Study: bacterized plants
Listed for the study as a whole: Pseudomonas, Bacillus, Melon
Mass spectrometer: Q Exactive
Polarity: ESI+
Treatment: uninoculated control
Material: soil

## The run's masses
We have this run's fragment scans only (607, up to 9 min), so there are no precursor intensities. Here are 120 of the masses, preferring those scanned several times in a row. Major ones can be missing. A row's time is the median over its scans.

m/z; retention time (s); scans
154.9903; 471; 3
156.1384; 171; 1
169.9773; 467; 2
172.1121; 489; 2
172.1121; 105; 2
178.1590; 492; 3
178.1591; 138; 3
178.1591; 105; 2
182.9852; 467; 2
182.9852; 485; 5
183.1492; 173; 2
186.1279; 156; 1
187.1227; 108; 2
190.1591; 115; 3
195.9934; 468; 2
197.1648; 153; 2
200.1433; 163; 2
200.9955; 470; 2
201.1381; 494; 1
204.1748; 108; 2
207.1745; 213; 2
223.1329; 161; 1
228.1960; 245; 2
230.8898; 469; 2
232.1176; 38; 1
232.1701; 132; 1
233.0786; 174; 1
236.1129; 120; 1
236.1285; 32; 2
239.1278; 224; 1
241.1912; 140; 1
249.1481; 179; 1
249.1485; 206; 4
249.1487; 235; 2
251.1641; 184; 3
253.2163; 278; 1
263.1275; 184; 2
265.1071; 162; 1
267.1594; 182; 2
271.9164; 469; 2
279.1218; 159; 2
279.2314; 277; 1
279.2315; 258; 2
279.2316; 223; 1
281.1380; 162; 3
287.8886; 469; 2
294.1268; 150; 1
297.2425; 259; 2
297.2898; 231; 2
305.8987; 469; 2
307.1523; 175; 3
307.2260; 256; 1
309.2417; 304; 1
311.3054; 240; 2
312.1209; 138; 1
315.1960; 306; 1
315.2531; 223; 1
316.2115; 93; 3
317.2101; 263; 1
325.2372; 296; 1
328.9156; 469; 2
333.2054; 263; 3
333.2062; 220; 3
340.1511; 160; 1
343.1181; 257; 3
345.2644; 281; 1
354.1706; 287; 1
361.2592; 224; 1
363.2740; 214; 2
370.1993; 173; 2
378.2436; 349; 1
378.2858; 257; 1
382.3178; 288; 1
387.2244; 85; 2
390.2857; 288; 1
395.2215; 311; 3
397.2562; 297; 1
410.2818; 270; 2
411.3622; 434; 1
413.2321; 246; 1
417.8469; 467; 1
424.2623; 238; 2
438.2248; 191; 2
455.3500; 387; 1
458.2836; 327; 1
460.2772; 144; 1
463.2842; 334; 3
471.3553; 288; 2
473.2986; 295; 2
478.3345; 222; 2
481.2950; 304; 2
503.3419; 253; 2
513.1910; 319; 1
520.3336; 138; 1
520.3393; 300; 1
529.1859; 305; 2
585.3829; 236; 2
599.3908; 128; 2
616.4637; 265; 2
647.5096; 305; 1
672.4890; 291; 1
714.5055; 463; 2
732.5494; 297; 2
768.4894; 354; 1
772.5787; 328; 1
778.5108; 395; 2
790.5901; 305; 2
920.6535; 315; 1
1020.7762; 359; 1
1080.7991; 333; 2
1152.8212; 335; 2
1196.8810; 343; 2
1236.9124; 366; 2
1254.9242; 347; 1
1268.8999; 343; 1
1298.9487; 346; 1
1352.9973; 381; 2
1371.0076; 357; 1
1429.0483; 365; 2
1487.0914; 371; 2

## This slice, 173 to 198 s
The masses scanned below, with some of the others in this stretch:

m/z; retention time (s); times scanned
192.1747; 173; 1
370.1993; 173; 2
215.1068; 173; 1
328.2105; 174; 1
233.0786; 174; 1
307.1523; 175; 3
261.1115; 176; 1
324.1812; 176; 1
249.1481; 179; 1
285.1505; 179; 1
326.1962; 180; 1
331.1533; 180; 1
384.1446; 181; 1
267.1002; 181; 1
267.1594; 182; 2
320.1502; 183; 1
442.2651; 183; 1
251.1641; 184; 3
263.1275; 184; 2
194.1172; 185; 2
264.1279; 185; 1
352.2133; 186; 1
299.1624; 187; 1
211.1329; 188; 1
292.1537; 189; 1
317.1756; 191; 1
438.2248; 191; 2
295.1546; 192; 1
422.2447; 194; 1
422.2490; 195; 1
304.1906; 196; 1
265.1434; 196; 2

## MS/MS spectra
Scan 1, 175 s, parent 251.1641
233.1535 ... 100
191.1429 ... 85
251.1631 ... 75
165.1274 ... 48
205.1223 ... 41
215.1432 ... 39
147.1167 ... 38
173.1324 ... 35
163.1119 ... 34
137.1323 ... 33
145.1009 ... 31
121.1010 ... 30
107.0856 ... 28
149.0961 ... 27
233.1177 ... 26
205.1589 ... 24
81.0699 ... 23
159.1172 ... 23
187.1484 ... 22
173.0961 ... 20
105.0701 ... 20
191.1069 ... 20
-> C15H23O3+; most likely C15H22O3 as [M+H]+. No structure assigned.
Fragment ions: 81.0699 C6H9+ (C9H14O3 lost) | 105.0701 C8H9+ (C7H14O3 lost) | 107.0856 C8H11+ (C7H12O3 lost) | 121.1010 C9H13+ (C6H10O3 lost) | 137.1323 C10H17+ (C5H6O3 lost) | 145.1009 C11H13+ (C4H10O3 lost) | 147.1167 C11H15+ (C4H8O3 lost) | 149.0961 C10H13O+ (C5H10O2 lost) | 159.1172 C12H15+ (C3H8O3 lost) | 163.1119 C11H15O+ (C4H8O2 lost) | 165.1274 C11H17O+ (C4H6O2 lost) | 173.0961 C12H13O+ | 173.1324 C13H17+ (C2H6O3 lost) | 187.1484 C14H19+ (CH2O2 + H2O lost) | 191.1069 C12H15O2+ (C3H8O lost) | 191.1429 C13H19O+ (C2H4O2 lost) | 205.1223 C13H17O2+ (C2H6O lost) | 205.1589 C14H21O+ (CH2O2 lost) | 215.1432 C15H19O+ (2 H2O lost) | 233.1535 C15H21O2+ (H2O lost) | 251.1631 C15H23O3+ precursor

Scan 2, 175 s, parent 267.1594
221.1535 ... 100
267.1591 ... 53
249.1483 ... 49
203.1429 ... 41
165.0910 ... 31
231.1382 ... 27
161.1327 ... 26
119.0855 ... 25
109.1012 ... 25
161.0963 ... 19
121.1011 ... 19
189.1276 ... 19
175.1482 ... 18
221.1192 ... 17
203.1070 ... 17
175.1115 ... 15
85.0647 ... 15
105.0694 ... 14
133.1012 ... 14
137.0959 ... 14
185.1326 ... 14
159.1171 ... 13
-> The ion is C15H23O4+. Class: Prenol lipids.
Fragment ions: 85.0647 C5H9O+ (C10H14O3 lost) | 105.0694 C8H9+ (C7H14O4 lost) | 109.1012 C8H13+ (C7H10O4 lost) | 119.0855 C9H11+ (C6H12O4 lost) | 121.1011 C9H13+ (C6H10O4 lost) | 133.1012 C10H13+ (C5H10O4 lost) | 137.0959 C9H13O+ (C6H10O3 lost) | 159.1171 C12H15+ (C3H8O4 lost) | 161.0963 C11H13O+ (C4H10O3 lost) | 161.1327 C12H17+ (C3H6O4 lost) | 165.0910 C10H13O2+ (C5H10O2 lost) | 175.1115 C12H15O+ (C3H8O3 lost) | 175.1482 C13H19+ (C2H4O4 lost) | 185.1326 C14H17+ | 189.1276 C13H17O+ (C2H6O3 lost) | 203.1070 C13H15O2+ | 203.1429 C14H19O+ (CH2O2 + H2O lost) | 221.1535 C14H21O2+ (CH2O2 lost) | 231.1382 C15H19O2+ (2 H2O lost) | 249.1483 C15H21O3+ (H2O lost) | 267.1591 C15H23O4+ precursor

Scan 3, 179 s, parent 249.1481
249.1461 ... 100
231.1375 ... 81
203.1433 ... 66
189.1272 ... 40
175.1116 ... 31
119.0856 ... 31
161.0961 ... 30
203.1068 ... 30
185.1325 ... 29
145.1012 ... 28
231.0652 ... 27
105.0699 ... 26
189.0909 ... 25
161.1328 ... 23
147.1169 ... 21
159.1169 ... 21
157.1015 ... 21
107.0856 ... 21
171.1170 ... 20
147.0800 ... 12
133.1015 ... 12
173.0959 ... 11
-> The ion is C15H21O3+. Class: Prenol lipids.
Fragment ions: 105.0699 C8H9+ (C7H12O3 lost) | 107.0856 C8H11+ (C7H10O3 lost) | 119.0856 C9H11+ (C6H10O3 lost) | 133.1015 C10H13+ (C5H8O3 lost) | 145.1012 C11H13+ (C4H8O3 lost) | 147.0800 C10H11O+ (C5H10O2 lost) | 147.1169 C11H15+ (C4H6O3 lost) | 157.1015 C12H13+ (C3H8O3 lost) | 159.1169 C12H15+ (C3H6O3 lost) | 161.0961 C11H13O+ (C4H8O2 lost) | 161.1328 C12H17+ (C3H4O3 lost) | 171.1170 C13H15+ (C2H6O3 lost) | 173.0959 C12H13O+ (C3H8O2 lost) | 175.1116 C12H15O+ (C3H6O2 lost) | 185.1325 C14H17+ (CH2O2 + H2O lost) | 189.0909 C12H13O2+ (C3H8O lost) | 189.1272 C13H17O+ (C2H4O2 lost) | 203.1068 C13H15O2+ (C2H6O lost) | 203.1433 C14H19O+ (CH2O2 lost) | 231.1375 C15H19O2+ (H2O lost) | 249.1461 C15H21O3+ precursor

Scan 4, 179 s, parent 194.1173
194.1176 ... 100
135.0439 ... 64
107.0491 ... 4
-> The ion is C11H16NO2+.
Fragment ions: 107.0491 C7H7O+ (C4H9NO lost) | 135.0439 C8H7O2+ (C3H9N lost) | 194.1176 C11H16NO2+ precursor

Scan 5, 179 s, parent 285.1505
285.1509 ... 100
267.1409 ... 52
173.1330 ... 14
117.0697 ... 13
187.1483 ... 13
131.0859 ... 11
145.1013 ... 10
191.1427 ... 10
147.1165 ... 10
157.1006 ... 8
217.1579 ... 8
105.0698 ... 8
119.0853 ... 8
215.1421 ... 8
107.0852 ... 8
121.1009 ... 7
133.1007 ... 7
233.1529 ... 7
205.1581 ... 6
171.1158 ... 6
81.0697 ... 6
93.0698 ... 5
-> Tentative composition C15H25O3S+.
Fragment ions: 81.0697 C6H9+ | 93.0698 C7H9+ (C8H16O3S lost) | 105.0698 C8H9+ (C7H16O3S lost) | 107.0852 C8H11+ (C7H14O3S lost) | 117.0697 C9H9+ | 119.0853 C9H11+ (C6H14O3S lost) | 121.1009 C9H13+ (C6H12O3S lost) | 131.0859 C10H11+ | 133.1007 C10H13+ (C5H12O3S lost) | 145.1013 C11H13+ | 147.1165 C11H15+ (C4H10O3S lost) | 157.1006 C12H13+ | 173.1330 C13H17+ | 187.1483 C14H19+ | 191.1427 C13H19O+ (C2H6O2S lost) | 205.1581 C14H21O+ (CH4O2S lost) | 215.1421 C15H19O+ | 217.1579 C15H21O+ | 233.1529 C15H21O2+ | 267.1409 C15H23O2S+ (H2O lost) | 285.1509 C15H25O3S+ precursor

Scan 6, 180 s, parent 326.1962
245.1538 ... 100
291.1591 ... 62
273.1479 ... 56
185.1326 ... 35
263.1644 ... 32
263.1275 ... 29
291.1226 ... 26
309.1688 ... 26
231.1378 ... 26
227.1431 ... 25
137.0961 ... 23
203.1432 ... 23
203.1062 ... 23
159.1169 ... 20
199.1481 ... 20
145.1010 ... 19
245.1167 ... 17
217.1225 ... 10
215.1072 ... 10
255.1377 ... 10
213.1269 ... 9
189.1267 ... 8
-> The ion is C17H28NO5+.
Fragment ions: 137.0961 C9H13O+ (C8H15NO4 lost) | 145.1010 C11H13+ (C6H15NO5 lost) | 159.1169 C12H15+ (C5H13NO5 lost) | 185.1326 C14H17+ | 189.1267 C13H17O+ (C4H11NO4 lost) | 199.1481 C15H19+ | 203.1432 C14H19O+ (C3H9NO4 lost) | 213.1269 C15H17O+ | 215.1072 C14H15O2+ | 217.1225 C14H17O2+ | 227.1431 C16H19O+ | 231.1378 C15H19O2+ | 245.1167 C15H17O3+ | 245.1538 C16H21O2+ | 255.1377 C17H19O2+ | 263.1275 C15H19O4+ | 263.1644 C16H23O3+ (CH5NO2 lost) | 273.1479 C17H21O3+ (2 H2O + NH3 lost) | 291.1591 C17H23O4+ (H2O + NH3 lost) | 309.1688 C17H25O5+ (NH3 lost)

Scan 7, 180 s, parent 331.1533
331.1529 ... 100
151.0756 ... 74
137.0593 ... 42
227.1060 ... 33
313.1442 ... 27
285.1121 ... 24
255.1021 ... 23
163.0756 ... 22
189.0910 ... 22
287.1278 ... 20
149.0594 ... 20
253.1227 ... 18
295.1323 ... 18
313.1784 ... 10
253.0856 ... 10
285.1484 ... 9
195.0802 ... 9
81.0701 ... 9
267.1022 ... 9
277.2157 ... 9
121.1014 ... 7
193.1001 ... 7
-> The ion is C19H23O5+.
Fragment ions: 81.0701 C6H9+ | 121.1014 C9H13+ | 137.0593 C8H9O2+ (C11H14O3 lost) | 149.0594 C9H9O2+ (C10H14O3 lost) | 151.0756 C9H11O2+ (C10H12O3 lost) | 163.0756 C10H11O2+ (C9H12O3 lost) | 189.0910 C12H13O2+ (C7H10O3 lost) | 193.1001 C15H13+ (C4H10O5 lost) | 195.0802 C14H11O+ (C5H12O4 lost) | 227.1060 C15H15O2+ (C4H8O3 lost) | 253.0856 C16H13O3+ | 253.1227 C17H17O2+ (C2H6O3 lost) | 255.1021 C16H15O3+ (C3H8O2 lost) | 267.1022 C17H15O3+ | 285.1121 C17H17O4+ (C2H6O lost) | 285.1484 C18H21O3+ (CH2O2 lost) | 287.1278 C17H19O4+ (C2H4O lost) | 295.1323 C19H19O3+ (2 H2O lost) | 313.1442 C19H21O4+ (H2O lost) | 331.1529 C19H23O5+ precursor

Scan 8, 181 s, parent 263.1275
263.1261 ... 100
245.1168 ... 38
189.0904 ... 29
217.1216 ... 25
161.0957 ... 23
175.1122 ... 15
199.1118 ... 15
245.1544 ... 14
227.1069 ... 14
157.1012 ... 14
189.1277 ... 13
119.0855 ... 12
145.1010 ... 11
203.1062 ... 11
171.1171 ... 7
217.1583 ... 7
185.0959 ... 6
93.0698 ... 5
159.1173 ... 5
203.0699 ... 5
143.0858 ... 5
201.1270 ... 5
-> The ion is C15H19O4+.
Fragment ions: 93.0698 C7H9+ (C8H10O4 lost) | 119.0855 C9H11+ (C6H8O4 lost) | 143.0858 C11H11+ (C4H8O4 lost) | 145.1010 C11H13+ (C4H6O4 lost) | 157.1012 C12H13+ (C3H6O4 lost) | 159.1173 C12H15+ (C3H4O4 lost) | 161.0957 C11H13O+ (C4H6O3 lost) | 171.1171 C13H15+ (C2H4O4 lost) | 175.1122 C12H15O+ (C3H4O3 lost) | 185.0959 C13H13O+ (C2H6O3 lost) | 189.0904 C12H13O2+ (C3H6O2 lost) | 189.1277 C13H17O+ (C2H2O3 lost) | 199.1118 C14H15O+ (CH2O2 + H2O lost) | 201.1270 C14H17O+ (CH2O3 lost) | 203.0699 C12H11O3+ (C3H8O lost) | 203.1062 C13H15O2+ (C2H4O2 lost) | 217.1216 C14H17O2+ (CH2O2 lost) | 227.1069 C15H15O2+ (2 H2O lost) | 245.1168 C15H17O3+ (H2O lost) | 263.1261 C15H19O4+ precursor

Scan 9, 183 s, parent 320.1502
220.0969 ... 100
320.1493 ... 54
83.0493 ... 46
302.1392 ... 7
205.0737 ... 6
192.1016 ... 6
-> Formula only (level 4): C17H21NO5, [M+H]+.
Fragment ions: 83.0493 C5H7O+ | 192.1016 C11H14NO2+ (C6H8O3 lost) | 220.0969 C12H14NO3+ (C5H8O2 lost) | 302.1392 C17H20NO4+ (H2O lost) | 320.1493 C17H22NO5+ precursor

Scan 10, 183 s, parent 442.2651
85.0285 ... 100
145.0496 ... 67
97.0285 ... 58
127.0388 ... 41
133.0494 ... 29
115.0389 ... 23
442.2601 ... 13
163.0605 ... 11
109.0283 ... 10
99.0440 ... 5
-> CCCCCCCCOC1OC(COC2OCC(O)C(O)C2O)C(O)C(O)C1O or a close isomer (C19H36O10, [M+NH4]+). Class: Fatty Acyls.
Fragment ions: 85.0285 C4H5O2+ | 97.0285 C5H5O2+ | 99.0440 C5H7O2+ | 109.0283 C6H5O2+ | 115.0389 C5H7O3+ | 127.0388 C6H7O3+ | 133.0494 C5H9O4+ | 145.0496 C6H9O4+ | 163.0605 C6H11O5+ | 442.2601 C19H40NO10+ precursor
Ranked candidates for C19H36O10 [M+NH4]+: 14% CCCCCCCCOC1OC(COC2OCC(O)C(O)C2O)C(O)C(O)C1O | 86% not listed

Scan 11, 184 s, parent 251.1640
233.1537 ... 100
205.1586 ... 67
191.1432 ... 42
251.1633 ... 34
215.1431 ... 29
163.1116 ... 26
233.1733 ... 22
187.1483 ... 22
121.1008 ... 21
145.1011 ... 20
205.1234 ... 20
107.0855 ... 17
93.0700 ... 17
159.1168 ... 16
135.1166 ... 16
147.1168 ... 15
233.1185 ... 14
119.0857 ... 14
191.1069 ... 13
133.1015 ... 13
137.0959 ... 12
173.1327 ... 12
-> C15H23O3+; most likely C15H22O3 as [M+H]+. No structure assigned.
Fragment ions: 93.0700 C7H9+ (C8H14O3 lost) | 107.0855 C8H11+ (C7H12O3 lost) | 119.0857 C9H11+ (C6H12O3 lost) | 121.1008 C9H13+ (C6H10O3 lost) | 133.1015 C10H13+ (C5H10O3 lost) | 135.1166 C10H15+ (C5H8O3 lost) | 137.0959 C9H13O+ (C6H10O2 lost) | 145.1011 C11H13+ (C4H10O3 lost) | 147.1168 C11H15+ (C4H8O3 lost) | 159.1168 C12H15+ (C3H8O3 lost) | 163.1116 C11H15O+ (C4H8O2 lost) | 173.1327 C13H17+ (C2H6O3 lost) | 187.1483 C14H19+ (CH2O2 + H2O lost) | 191.1069 C12H15O2+ (C3H8O lost) | 191.1432 C13H19O+ (C2H4O2 lost) | 205.1234 C13H17O2+ (C2H6O lost) | 205.1586 C14H21O+ (CH2O2 lost) | 215.1431 C15H19O+ (2 H2O lost) | 233.1537 C15H21O2+ (H2O lost) | 251.1633 C15H23O3+ precursor

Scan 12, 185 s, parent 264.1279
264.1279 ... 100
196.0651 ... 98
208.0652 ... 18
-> C12H18N5S+; most likely C12H17N5S as [M+H]+. No structure assigned.
Fragment ions: 196.0651 C7H10N5S+ (C5H8 lost) | 208.0652 C8H10N5S+ (C4H8 lost) | 264.1279 C12H18N5S+ precursor
Ranked candidates for C12H17N5S [M+H]+: 21% CSc1nc(NCC=C(C)C)c2c(ncn2C)n1 | 7% CSc1nc(NCC=C(C)C)c2ncn(C)c2n1 | 6% CSc1nc(NCC=C(C)C)c2n[nH]c(C)c2n1 | 66% not listed

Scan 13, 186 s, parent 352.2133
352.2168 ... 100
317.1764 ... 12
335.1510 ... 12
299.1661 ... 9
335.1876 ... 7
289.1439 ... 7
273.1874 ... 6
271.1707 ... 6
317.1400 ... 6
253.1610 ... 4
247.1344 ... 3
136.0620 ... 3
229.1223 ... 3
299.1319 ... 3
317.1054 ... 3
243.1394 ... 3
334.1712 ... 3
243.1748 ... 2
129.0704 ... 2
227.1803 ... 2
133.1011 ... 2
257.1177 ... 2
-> Neutral losses: NH3 to 335.1876, H2O + NH3 to 317.1764. By mass alone: 133.1011 C10H13+, 129.0704 C10H9+. Formula: undetermined. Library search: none.

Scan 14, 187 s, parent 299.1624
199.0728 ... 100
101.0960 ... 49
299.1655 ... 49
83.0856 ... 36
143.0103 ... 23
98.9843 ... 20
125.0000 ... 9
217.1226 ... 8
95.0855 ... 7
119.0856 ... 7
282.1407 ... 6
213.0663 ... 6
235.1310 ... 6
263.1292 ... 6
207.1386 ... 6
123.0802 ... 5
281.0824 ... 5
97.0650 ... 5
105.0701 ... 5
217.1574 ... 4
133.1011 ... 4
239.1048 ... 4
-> Likely Bis(2-butoxyethyl) hydrogen phosphate, CCCCOCCOP(=O)(O)OCCOCCCC (C12H27O6P, [M+H]+). Class: Organic phosphoric acids and derivatives.
Fragment ions: 83.0856 C6H11+ | 95.0855 C7H11+ | 97.0650 C6H9O+ | 98.9843 H4O4P+ | 101.0960 C6H13O+ (piece *CCOCCCC) | 105.0701 C8H9+ | 119.0856 C9H11+ | 123.0802 C8H11O+ | 125.0000 C2H6O4P+ (C10H22O2 lost) | 133.1011 C10H13+ | 143.0103 C2H8O5P+ (C10H20O lost) | 199.0728 C6H16O5P+ (piece *OP(=O)(O)OCCOCCCC) | 239.1048 C9H20O5P+ (C3H8O lost)
Ranked candidates for C12H27O6P [M+H]+: 76% Bis(2-butoxyethyl) hydrogen phosphate, CCCCOCCOP(=O)(O)OCCOCCCC | 24% not listed

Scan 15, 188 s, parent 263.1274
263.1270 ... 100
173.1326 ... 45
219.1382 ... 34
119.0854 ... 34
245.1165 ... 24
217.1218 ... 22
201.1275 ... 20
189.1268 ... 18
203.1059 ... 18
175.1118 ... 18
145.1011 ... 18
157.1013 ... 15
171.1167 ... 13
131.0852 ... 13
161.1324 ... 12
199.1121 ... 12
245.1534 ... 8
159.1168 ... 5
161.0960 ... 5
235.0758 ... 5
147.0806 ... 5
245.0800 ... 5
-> The ion is C15H19O4+.
Fragment ions: 119.0854 C9H11+ (C6H8O4 lost) | 131.0852 C10H11+ (C5H8O4 lost) | 145.1011 C11H13+ (C4H6O4 lost) | 147.0806 C10H11O+ (C5H8O3 lost) | 157.1013 C12H13+ (C3H6O4 lost) | 159.1168 C12H15+ (C3H4O4 lost) | 161.0960 C11H13O+ (C4H6O3 lost) | 161.1324 C12H17+ (C3H2O4 lost) | 171.1167 C13H15+ (C2H4O4 lost) | 173.1326 C13H17+ (C2H2O4 lost) | 175.1118 C12H15O+ (C3H4O3 lost) | 189.1268 C13H17O+ (C2H2O3 lost) | 199.1121 C14H15O+ (CH2O2 + H2O lost) | 201.1275 C14H17O+ (CH2O3 lost) | 203.1059 C13H15O2+ (C2H4O2 lost) | 217.1218 C14H17O2+ (CH2O2 lost) | 219.1382 C14H19O2+ (CO2 lost) | 245.1165 C15H17O3+ (H2O lost) | 263.1270 C15H19O4+ precursor

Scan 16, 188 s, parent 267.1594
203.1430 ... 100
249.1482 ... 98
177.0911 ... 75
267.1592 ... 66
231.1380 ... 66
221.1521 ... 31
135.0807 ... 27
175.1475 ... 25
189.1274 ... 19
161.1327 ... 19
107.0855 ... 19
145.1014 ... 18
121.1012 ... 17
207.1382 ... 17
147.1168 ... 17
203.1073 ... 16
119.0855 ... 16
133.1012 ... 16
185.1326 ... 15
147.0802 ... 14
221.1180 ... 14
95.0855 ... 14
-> The ion is C15H23O4+. Class: Prenol lipids.
Fragment ions: 95.0855 C7H11+ (C8H12O4 lost) | 107.0855 C8H11+ (C7H12O4 lost) | 119.0855 C9H11+ (C6H12O4 lost) | 121.1012 C9H13+ (C6H10O4 lost) | 133.1012 C10H13+ (C5H10O4 lost) | 135.0807 C9H11O+ (C6H12O3 lost) | 145.1014 C11H13+ (C4H10O4 lost) | 147.0802 C10H11O+ (C5H12O3 lost) | 147.1168 C11H15+ (C4H8O4 lost) | 161.1327 C12H17+ (C3H6O4 lost) | 175.1475 C13H19+ (C2H4O4 lost) | 177.0911 C11H13O2+ (C4H10O2 lost) | 185.1326 C14H17+ | 189.1274 C13H17O+ (C2H6O3 lost) | 203.1073 C13H15O2+ | 203.1430 C14H19O+ (CH2O2 + H2O lost) | 207.1382 C13H19O2+ (C2H4O2 lost) | 221.1180 C13H17O3+ (C2H6O lost) | 231.1380 C15H19O2+ (2 H2O lost) | 249.1482 C15H21O3+ (H2O lost) | 267.1592 C15H23O4+ precursor

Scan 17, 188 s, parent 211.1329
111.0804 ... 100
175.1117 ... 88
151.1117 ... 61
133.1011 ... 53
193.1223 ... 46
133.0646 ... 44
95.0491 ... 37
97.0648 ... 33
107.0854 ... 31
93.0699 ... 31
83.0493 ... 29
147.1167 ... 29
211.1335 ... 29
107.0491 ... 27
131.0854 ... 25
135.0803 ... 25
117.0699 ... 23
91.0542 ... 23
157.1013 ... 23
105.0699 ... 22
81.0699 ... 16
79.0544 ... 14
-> C12H19O3+; most likely C12H18O3 as [M+H]+. No structure assigned.
Fragment ions: 79.0544 C6H7+ (C6H12O3 lost) | 81.0699 C6H9+ (C6H10O3 lost) | 83.0493 C5H7O+ (C7H12O2 lost) | 91.0542 C7H7+ (C5H12O3 lost) | 93.0699 C7H9+ (C5H10O3 lost) | 95.0491 C6H7O+ (C6H12O2 lost) | 97.0648 C6H9O+ (C6H10O2 lost) | 105.0699 C8H9+ (C4H10O3 lost) | 107.0491 C7H7O+ (C5H12O2 lost) | 107.0854 C8H11+ (C4H8O3 lost) | 111.0804 C7H11O+ (C5H8O2 lost) | 117.0699 C9H9+ | 131.0854 C10H11+ | 133.0646 C9H9O+ | 133.1011 C10H13+ (C2H6O3 lost) | 135.0803 C9H11O+ (C3H8O2 lost) | 147.1167 C11H15+ (CH2O2 + H2O lost) | 151.1117 C10H15O+ (C2H4O2 lost) | 157.1013 C12H13+ (3 H2O lost) | 175.1117 C12H15O+ (2 H2O lost) | 193.1223 C12H17O2+ (H2O lost) | 211.1335 C12H19O3+ precursor

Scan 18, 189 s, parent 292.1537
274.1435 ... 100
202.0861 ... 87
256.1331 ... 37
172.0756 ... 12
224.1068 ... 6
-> C16H22NO4+; most likely C16H21NO4 as [M+H]+. No structure assigned. Class: Quinolines and derivatives.
Fragment ions: 172.0756 C11H10NO+ (C5H12O3 lost) | 202.0861 C12H12NO2+ (C4H10O2 lost) | 224.1068 C15H14NO+ | 256.1331 C16H18NO2+ (2 H2O lost) | 274.1435 C16H20NO3+ (H2O lost)
Ranked candidates for C16H21NO4 [M+H]+: 48% Edulinine, COc1c(CC(O)C(C)(C)O)c(=O)n(C)c2ccccc12 | 52% not listed

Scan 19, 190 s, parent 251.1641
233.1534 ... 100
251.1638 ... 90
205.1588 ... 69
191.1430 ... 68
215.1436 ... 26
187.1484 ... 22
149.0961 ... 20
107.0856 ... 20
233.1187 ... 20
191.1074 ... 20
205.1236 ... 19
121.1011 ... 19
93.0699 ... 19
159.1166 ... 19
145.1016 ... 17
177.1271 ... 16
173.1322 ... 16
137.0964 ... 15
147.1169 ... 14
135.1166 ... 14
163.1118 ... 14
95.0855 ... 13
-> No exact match. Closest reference: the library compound, CC(C(=O)O)=C1CCC2(C)CCC(=O)C(C)C2C1=O ([M+H]+ 265.1434), shifted by -13.9793 (+H2 -O). Ion C15H23O3+, neutral C15H22O3. Probably a carbonyl reduced to CH2; the site is not known. The link is tentative.
Fragment ions: 93.0699 C7H9+ (C8H14O3 lost) | 95.0855 C7H11+ (C8H12O3 lost) | 107.0856 C8H11+ (C7H12O3 lost) | 121.1011 C9H13+ (C6H10O3 lost) | 135.1166 C10H15+ (C5H8O3 lost) | 137.0964 C9H13O+ (C6H10O2 lost) | 145.1016 C11H13+ (C4H10O3 lost) | 147.1169 C11H15+ (C4H8O3 lost) | 149.0961 C10H13O+ (C5H10O2 lost) | 159.1166 C12H15+ (C3H8O3 lost) | 163.1118 C11H15O+ (C4H8O2 lost) | 173.1322 C13H17+ (C2H6O3 lost) | 177.1271 C12H17O+ (C3H6O2 lost) | 187.1484 C14H19+ (CH2O2 + H2O lost) | 191.1074 C12H15O2+ (C3H8O lost) | 191.1430 C13H19O+ (C2H4O2 lost) | 205.1236 C13H17O2+ (C2H6O lost) | 205.1588 C14H21O+ (CH2O2 lost) | 215.1436 C15H19O+ (2 H2O lost) | 233.1534 C15H21O2+ (H2O lost) | 251.1638 C15H23O3+ precursor

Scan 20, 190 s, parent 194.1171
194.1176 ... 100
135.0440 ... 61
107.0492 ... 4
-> The ion is C11H16NO2+.
Fragment ions: 107.0492 C7H7O+ (C4H9NO lost) | 135.0440 C8H7O2+ (C3H9N lost) | 194.1176 C11H16NO2+ precursor

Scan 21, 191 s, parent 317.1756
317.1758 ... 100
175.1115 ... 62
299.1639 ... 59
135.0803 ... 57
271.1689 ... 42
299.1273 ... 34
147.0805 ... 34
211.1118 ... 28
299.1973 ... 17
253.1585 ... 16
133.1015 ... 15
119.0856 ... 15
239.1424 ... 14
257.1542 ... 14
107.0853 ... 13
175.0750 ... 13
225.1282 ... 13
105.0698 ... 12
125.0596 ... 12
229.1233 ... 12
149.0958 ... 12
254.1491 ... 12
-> The ion is C19H25O4+.
Fragment ions: 105.0698 C8H9+ | 107.0853 C8H11+ | 119.0856 C9H11+ (C10H14O4 lost) | 125.0596 C7H9O2+ (C12H16O2 lost) | 133.1015 C10H13+ (C9H12O4 lost) | 135.0803 C9H11O+ (C10H14O3 lost) | 147.0805 C10H11O+ (C9H14O3 lost) | 149.0958 C10H13O+ (C9H12O3 lost) | 175.0750 C11H11O2+ (C8H14O2 lost) | 175.1115 C12H15O+ (C7H10O3 lost) | 211.1118 C15H15O+ (C4H10O3 lost) | 225.1282 C16H17O+ (C3H8O3 lost) | 229.1233 C15H17O2+ (C4H8O2 lost) | 239.1424 C17H19O+ (C2H6O3 lost) | 253.1585 C18H21O+ (CH2O2 + H2O lost) | 257.1542 C17H21O2+ (C2H4O2 lost) | 271.1689 C18H23O2+ (CH2O2 lost) | 299.1639 C19H23O3+ (H2O lost) | 317.1758 C19H25O4+ precursor

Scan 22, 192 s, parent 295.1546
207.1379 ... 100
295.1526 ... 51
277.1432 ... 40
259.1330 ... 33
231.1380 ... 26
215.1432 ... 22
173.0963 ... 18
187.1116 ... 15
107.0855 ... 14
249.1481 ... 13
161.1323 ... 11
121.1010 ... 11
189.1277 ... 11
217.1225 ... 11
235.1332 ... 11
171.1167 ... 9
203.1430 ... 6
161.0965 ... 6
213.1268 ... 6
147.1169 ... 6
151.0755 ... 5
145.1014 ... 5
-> C16H23O5+; most likely C16H22O5 as [M+H]+. No structure assigned.
Fragment ions: 107.0855 C8H11+ (C8H12O5 lost) | 121.1010 C9H13+ (C7H10O5 lost) | 145.1014 C11H13+ (C5H10O5 lost) | 147.1169 C11H15+ (C5H8O5 lost) | 151.0755 C9H11O2+ (C7H12O3 lost) | 161.0965 C11H13O+ (C5H10O4 lost) | 161.1323 C12H17+ (C4H6O5 lost) | 171.1167 C13H15+ (C3H8O5 lost) | 173.0963 C12H13O+ (C4H10O4 lost) | 187.1116 C13H15O+ (C3H8O4 lost) | 189.1277 C13H17O+ (C3H6O4 lost) | 203.1430 C14H19O+ (C2H4O4 lost) | 207.1379 C13H19O2+ (C3H4O3 lost) | 213.1268 C15H17O+ | 215.1432 C15H19O+ (CH4O4 lost) | 217.1225 C14H17O2+ (C2H6O3 lost) | 231.1380 C15H19O2+ (CH2O2 + H2O lost) | 235.1332 C14H19O3+ (C2H4O2 lost) | 249.1481 C15H21O3+ (CH2O2 lost) | 259.1330 C16H19O3+ (2 H2O lost) | 277.1432 C16H21O4+ (H2O lost) | 295.1526 C16H23O5+ precursor
Ranked candidates for C16H22O5 [M+H]+: 28% C=C1C(=O)OC2OC3(C)CCC4C(C)CCC1(C)C24OO3 | 11% CC=C1C(=O)OC2OC3(C)CCC4C(C)CCC1C24OO3 | 10% CC1CCC2C(C)C(=O)OC3OC4(C)CCC1C32C(=O)O4 | 8% CC1C(=O)CC2C(C)C(=O)OC3OC4(C)CCC1C32OC4 | 7% CC1CCC2C3(CC3)C(=O)OC3OC4(C)CCC1C32OO4 | 36% not listed

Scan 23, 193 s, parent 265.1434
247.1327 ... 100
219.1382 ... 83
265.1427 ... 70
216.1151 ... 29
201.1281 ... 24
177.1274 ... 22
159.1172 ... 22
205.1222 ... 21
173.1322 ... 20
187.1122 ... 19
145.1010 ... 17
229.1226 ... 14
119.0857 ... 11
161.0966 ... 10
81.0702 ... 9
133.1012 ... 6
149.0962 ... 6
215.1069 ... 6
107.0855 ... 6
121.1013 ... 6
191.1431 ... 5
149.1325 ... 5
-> C15H20O4, [M+H]+: CC1C(=O)CCC2(C)CCC(=C(C)C(=O)O)C(=O)C12 or an isomer (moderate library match).
Fragment ions: 81.0702 C6H9+ (C9H12O4 lost) | 107.0855 C8H11+ (C7H10O4 lost) | 119.0857 C9H11+ (C6H10O4 lost) | 121.1013 C9H13+ (C6H8O4 lost) | 133.1012 C10H13+ (C5H8O4 lost) | 145.1010 C11H13+ (C4H8O4 lost) | 149.0962 C10H13O+ (C5H8O3 lost) | 149.1325 C11H17+ (C4H4O4 lost) | 159.1172 C12H15+ (C3H6O4 lost) | 161.0966 C11H13O+ (C4H8O3 lost) | 173.1322 C13H17+ (C2H4O4 lost) | 177.1274 C12H17O+ (C3H4O3 lost) | 191.1431 C13H19O+ (C2H2O3 lost) | 201.1281 C14H17O+ (CH2O2 + H2O lost) | 205.1222 C13H17O2+ (C2H4O2 lost) | 219.1382 C14H19O2+ (CH2O2 lost) | 229.1226 C15H17O2+ (2 H2O lost) | 247.1327 C15H19O3+ (H2O lost) | 265.1427 C15H21O4+ precursor

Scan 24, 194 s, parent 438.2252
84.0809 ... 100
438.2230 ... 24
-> By mass alone: 84.0809 C5H10N+. Possible markers: 84.0809 (lysine or pipecolate immonium). Tentative formulas, best first: C19H37NO8P+, score 0.16. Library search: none.

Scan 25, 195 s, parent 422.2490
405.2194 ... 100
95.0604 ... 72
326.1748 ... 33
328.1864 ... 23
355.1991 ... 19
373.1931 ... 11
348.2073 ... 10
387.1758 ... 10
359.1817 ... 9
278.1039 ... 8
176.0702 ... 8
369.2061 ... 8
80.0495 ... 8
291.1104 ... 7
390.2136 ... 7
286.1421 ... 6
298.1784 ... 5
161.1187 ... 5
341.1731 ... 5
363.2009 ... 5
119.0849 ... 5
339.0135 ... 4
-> By mass alone: 95.0604 C5H7N2+, 80.0495 C5H6N+. Tentative formulas, best first: C22H36N3O3S+, score 0.17. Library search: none.

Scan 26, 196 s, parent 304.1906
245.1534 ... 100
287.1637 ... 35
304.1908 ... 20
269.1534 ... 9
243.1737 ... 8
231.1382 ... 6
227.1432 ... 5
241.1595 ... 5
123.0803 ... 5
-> The ion is C18H26NO3+.
Fragment ions: 123.0803 C8H11O+ (C10H15NO2 lost) | 227.1432 C16H19O+ (C2H7NO2 lost) | 231.1382 C15H19O2+ (C3H7NO lost) | 241.1595 C17H21O+ (CH5NO2 lost) | 243.1737 C17H23O+ (CH3NO2 lost) | 245.1534 C16H21O2+ (C2H5NO lost) | 269.1534 C18H21O2+ (H2O + NH3 lost) | 287.1637 C18H23O3+ (NH3 lost) | 304.1908 C18H26NO3+ precursor

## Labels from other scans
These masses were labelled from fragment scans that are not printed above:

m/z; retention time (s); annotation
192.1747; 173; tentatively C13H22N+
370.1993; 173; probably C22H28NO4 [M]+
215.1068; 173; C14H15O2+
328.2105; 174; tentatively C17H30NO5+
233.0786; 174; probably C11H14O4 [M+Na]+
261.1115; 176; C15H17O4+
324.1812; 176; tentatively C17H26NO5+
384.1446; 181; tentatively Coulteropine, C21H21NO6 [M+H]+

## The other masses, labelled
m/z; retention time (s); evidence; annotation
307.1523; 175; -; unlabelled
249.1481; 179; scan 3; C15H21O3+
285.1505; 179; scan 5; tentatively C15H25O3S+
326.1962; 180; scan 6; C17H28NO5+
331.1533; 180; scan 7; C19H23O5+
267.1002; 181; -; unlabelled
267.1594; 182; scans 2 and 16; C15H23O4+
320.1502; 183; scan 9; probably C17H21NO5 [M+H]+
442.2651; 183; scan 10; CCCCCCCCOC1OC(COC2OCC(O)C(O)C2O)C(O)C(O)C1O or an isomer, C19H36O10 [M+NH4]+
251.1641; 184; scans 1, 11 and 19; probably C15H22O3 [M+H]+
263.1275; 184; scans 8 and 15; C15H19O4+
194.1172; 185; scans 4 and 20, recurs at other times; C11H16NO2+ (perhaps background, or a peak's tail)
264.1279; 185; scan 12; probably C12H17N5S [M+H]+
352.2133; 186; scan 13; unlabelled
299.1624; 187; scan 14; likely Bis(2-butoxyethyl) hydrogen phosphate, C12H27O6P [M+H]+, usually a lab contaminant
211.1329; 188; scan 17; probably C12H18O3 [M+H]+
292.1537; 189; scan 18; probably C16H21NO4 [M+H]+
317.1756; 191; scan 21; C19H25O4+
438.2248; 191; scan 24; unlabelled
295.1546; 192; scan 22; probably C16H22O5 [M+H]+
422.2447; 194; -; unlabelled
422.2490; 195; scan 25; unlabelled
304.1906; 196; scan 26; C18H26NO3+
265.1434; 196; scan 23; tentatively CC(C(=O)O)=C1CCC2(C)CCC(=O)C(C)C2C1=O or an isomer, C15H20O4 [M+H]+